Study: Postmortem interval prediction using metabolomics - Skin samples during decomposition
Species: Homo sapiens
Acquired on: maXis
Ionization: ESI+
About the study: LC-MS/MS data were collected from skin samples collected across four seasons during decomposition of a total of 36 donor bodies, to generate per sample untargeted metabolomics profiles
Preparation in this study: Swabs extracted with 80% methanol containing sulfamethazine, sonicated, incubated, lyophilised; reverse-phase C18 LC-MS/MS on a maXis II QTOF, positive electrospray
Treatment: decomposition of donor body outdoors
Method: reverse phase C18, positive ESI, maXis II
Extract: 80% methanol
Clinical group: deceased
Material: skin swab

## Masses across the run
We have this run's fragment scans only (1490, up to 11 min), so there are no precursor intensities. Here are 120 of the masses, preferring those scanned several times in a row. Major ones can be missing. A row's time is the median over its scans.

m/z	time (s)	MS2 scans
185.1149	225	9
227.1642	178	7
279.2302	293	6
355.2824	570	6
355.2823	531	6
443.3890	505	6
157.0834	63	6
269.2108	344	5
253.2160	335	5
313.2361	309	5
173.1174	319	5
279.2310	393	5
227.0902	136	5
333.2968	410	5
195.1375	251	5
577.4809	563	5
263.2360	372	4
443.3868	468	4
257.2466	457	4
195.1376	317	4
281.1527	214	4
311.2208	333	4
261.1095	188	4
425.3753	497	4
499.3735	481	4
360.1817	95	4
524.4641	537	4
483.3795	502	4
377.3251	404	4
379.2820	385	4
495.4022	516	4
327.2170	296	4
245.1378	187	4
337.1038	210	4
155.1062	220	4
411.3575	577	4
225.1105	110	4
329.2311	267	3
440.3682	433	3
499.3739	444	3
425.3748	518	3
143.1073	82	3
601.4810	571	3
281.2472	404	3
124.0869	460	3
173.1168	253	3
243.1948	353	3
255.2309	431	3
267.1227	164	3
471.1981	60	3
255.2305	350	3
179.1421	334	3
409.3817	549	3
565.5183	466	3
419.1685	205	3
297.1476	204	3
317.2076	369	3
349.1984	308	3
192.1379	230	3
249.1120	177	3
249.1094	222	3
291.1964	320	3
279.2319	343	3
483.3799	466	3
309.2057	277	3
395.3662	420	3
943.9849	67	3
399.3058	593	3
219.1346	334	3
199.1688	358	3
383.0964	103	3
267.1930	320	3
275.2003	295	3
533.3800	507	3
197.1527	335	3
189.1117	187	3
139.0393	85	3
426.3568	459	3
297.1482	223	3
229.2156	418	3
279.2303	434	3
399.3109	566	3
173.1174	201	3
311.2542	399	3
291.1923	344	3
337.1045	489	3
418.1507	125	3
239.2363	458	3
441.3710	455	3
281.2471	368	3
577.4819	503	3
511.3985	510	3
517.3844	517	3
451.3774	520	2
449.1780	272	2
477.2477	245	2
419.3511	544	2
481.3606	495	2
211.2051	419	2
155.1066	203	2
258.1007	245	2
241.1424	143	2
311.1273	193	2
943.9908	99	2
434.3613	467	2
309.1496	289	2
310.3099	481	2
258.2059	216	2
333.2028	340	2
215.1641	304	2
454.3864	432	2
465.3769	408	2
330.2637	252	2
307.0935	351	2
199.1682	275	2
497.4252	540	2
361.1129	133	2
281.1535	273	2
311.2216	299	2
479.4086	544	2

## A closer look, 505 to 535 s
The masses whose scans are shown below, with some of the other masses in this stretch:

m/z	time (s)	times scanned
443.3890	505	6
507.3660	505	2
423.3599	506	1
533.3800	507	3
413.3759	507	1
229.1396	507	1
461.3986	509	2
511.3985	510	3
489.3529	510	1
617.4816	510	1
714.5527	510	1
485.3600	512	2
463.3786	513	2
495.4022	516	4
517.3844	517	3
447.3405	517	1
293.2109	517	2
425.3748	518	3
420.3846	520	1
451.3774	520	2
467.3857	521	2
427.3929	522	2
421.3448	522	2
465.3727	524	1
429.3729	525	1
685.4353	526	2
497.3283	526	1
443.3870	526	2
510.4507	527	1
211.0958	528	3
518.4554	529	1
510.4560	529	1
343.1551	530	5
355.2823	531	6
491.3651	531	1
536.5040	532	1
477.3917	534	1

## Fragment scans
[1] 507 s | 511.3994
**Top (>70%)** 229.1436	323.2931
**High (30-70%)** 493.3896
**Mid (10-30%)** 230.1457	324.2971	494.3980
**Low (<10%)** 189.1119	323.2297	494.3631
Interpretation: C30H55O6+; most likely C30H54O6 as [M+H]+. No structure assigned. Class: Fatty Acyls.
Ranked candidates for C30H54O6 [M+H]+: CCCCCCCCC=CCCCCCCCC(=O)OCC(C)OC(=O)CCCCCCCC(=O)O (in silico) 5%; CCCCCCCCC=CCCCCCCCC(=O)OCCCOC(=O)CCCCCCCC(=O)O (in silico) 5%; CCCCCCCCC=CCCCCCCCC(=O)OC(C)COC(=O)CCCCCCCC(=O)O (in silico) 4%; none of these 86%
Peak assignments: 189.1119 C9H17O4+; 229.1436 C12H21O4+; 323.2931 C21H39O2+; 493.3896 C30H53O5+ (H2O lost)

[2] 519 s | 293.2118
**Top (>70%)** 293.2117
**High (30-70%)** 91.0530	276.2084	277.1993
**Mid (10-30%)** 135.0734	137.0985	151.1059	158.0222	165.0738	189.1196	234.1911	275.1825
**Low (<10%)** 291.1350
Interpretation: Ion formula probably C18H29O3+. This scan alone may not settle the call.

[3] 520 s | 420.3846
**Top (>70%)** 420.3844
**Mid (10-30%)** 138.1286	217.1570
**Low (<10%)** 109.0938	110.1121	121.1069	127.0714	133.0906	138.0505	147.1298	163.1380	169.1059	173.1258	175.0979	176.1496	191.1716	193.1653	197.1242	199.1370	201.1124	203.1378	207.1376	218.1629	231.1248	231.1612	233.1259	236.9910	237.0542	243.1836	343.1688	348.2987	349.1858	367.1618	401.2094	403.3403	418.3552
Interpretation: Ion formula probably C27H50NO2+. This scan alone may not settle the call.

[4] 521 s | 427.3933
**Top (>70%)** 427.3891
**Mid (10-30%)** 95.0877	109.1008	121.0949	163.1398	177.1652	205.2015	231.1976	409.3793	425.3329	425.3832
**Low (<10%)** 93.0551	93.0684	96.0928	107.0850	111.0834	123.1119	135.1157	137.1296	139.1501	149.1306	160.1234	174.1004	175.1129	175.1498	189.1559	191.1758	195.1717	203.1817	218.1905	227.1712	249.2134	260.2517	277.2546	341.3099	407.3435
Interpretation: Ion formula probably C30H51O+.

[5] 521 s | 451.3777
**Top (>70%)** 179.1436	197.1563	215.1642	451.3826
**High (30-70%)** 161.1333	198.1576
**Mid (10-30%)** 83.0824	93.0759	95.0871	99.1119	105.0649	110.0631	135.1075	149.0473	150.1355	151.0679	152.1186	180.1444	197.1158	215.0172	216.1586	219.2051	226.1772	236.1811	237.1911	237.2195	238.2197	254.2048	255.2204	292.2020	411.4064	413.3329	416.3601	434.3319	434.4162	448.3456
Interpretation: Ion formula probably C28H51O4+. This scan alone may not settle the call. Much of the strong signal is not assigned to this ion.

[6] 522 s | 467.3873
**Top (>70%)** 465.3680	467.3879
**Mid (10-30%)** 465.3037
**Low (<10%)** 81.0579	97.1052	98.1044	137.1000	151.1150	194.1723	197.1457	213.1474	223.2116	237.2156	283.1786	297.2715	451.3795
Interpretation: The ion is C30H52NaO2+. Another ion of the same compound would help confirm this.

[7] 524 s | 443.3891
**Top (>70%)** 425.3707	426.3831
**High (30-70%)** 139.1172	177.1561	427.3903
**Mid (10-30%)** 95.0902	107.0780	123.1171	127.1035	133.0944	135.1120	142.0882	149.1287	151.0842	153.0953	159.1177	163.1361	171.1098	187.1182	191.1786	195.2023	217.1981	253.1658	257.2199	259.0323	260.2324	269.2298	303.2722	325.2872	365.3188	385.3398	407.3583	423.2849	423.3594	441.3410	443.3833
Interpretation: Ion formula probably C30H51O2+. This scan alone may not settle the call. Much of the strong signal is not assigned to this ion.

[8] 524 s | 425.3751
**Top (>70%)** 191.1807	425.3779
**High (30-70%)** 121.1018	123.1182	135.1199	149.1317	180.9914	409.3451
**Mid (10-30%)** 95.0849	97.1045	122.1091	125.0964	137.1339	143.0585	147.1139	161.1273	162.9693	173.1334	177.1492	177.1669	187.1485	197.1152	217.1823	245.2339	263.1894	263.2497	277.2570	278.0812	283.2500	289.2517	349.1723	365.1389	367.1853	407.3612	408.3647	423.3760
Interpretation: The ion is C30H49O+. Much of the strong signal is not assigned to this ion.

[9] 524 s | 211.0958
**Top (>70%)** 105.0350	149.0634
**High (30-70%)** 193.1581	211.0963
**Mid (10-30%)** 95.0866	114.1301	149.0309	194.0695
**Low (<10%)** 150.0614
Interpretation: Ion formula probably C11H15O4+.

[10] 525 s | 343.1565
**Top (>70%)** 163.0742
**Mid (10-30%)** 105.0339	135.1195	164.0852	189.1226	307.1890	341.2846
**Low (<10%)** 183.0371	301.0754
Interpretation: Tentatively Di(propylene glycol) dibenzoate, CC(COCC(C)OC(=O)c1ccccc1)OC(=O)c1ccccc1 (C20H22O5, [M+H]+). This scan alone may not settle the call.
Ranked candidates for C20H22O5 [M+H]+: Di(propylene glycol) dibenzoate, CC(COCC(C)OC(=O)c1ccccc1)OC(=O)c1ccccc1 52%; 3-(3-benzoyloxypropoxy)propyl benzoate, O=C(OCCCOCCCOC(=O)c1ccccc1)c1ccccc1 10%; 2-(2-benzoyloxypropoxy)propyl benzoate, CC(COC(=O)c1ccccc1)OCC(C)OC(=O)c1ccccc1 9%; 3-(2-benzoyloxypropoxy)propyl benzoate, CC(COCCCOC(=O)c1ccccc1)OC(=O)c1ccccc1 6%; none of these 23%
Peak assignments: 105.0339 C7H5O+; 163.0742 C10H11O2+

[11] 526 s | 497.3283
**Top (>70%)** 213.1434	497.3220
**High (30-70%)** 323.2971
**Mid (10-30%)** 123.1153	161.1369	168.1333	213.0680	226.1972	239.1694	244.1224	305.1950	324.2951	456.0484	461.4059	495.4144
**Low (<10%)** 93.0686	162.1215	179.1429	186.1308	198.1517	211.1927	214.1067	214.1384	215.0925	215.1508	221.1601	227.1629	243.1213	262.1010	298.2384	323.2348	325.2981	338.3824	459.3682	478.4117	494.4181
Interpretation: Ion formula probably C29H46NaO5+. Another ion of the same compound would help confirm this. Much of the strong signal is not assigned to this ion.

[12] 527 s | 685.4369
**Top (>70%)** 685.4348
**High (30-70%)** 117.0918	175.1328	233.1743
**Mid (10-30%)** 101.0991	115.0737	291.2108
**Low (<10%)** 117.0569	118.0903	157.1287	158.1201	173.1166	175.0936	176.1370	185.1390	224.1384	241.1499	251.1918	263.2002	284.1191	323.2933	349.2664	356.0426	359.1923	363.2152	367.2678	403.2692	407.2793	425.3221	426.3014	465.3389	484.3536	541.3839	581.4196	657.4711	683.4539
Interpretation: Ion formula probably C42H63NaO4P+. Another ion of the same compound would help confirm this.

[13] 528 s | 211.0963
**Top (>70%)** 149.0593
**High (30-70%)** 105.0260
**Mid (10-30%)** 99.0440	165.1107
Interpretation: C11H15O4+; most likely C11H14O4 as [M+H]+. No structure assigned.
Ranked candidates for C11H14O4 [M+H]+: 2-(2-Hydroxyethoxy)ethyl benzoate, O=C(OCCOCCO)c1ccccc1 26%; 2-hydroxyethyl 4-ethoxybenzoate, CCOc1ccc(C(=O)OCCO)cc1 (in silico) 3%; none of these 71%
Peak assignments: 99.0440 C5H7O2+; 149.0593 C9H9O2+ (C2H6O2 lost)

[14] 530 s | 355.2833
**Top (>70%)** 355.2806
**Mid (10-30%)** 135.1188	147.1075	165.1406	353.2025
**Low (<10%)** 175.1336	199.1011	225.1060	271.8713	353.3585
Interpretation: Ion formula probably C21H39O4+. This scan alone may not settle the call.

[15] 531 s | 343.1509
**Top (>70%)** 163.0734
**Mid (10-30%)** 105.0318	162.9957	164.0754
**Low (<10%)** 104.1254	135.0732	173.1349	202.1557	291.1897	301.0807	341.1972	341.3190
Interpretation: The ion is C20H23O5+. This scan alone may not settle the call. Much of the strong signal is not assigned to this ion.

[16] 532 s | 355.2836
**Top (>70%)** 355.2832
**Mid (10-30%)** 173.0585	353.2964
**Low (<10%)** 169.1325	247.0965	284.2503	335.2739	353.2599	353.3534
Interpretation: Ion formula probably C21H39O4+. This scan alone may not settle the call.

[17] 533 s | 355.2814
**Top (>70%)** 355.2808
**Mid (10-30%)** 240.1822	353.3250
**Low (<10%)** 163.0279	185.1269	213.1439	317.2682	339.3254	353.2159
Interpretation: Ion formula probably C21H39O4+. This scan alone may not settle the call.

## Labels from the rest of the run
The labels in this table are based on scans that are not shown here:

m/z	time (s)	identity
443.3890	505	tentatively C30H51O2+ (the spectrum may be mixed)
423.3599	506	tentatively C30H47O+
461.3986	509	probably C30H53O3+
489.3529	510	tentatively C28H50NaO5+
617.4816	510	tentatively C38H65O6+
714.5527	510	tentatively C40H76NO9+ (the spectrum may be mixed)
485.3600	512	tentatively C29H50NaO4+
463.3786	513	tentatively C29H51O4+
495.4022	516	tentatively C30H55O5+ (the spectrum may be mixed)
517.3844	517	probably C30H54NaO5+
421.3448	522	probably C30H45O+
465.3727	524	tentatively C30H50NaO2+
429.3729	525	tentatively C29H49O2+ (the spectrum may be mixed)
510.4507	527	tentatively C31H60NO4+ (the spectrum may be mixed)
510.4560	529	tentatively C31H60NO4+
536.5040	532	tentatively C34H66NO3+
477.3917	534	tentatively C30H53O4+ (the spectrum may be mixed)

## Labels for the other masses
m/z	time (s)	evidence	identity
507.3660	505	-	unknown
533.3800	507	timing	probably [M+Na]+ of the molecule that gives 511.3985 (C30H54O6)
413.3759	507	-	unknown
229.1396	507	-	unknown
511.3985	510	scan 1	probably C30H54O6 [M+H]+
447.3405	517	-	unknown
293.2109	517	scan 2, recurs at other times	tentatively C18H29O3+ (perhaps background, or a peak's tail)
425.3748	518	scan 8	probably C30H49O+ (the spectrum may be mixed)
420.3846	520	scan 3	tentatively C27H50NO2+
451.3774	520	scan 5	tentatively C28H51O4+ (the spectrum may be mixed)
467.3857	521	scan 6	probably C30H52NaO2+
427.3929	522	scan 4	tentatively C30H51O+
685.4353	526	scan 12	tentatively C42H63NaO4P+
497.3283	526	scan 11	tentatively C29H46NaO5+ (the spectrum may be mixed)
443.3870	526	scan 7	tentatively C30H51O2+ (the spectrum may be mixed)
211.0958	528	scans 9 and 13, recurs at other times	probably C11H14O4 [M+H]+ (perhaps background, or a peak's tail)
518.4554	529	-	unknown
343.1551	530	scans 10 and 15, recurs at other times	tentatively Di(propylene glycol) dibenzoate, C20H22O5 [M+H]+, usually a lab contaminant (perhaps background, or a peak's tail)
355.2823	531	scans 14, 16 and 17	tentatively C21H39O4+
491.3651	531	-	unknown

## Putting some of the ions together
- At 510 s, 2 masses probably come from one molecule, C30H54O6: 511.3985 [M+H]+ and 533.3800 [M+Na]+.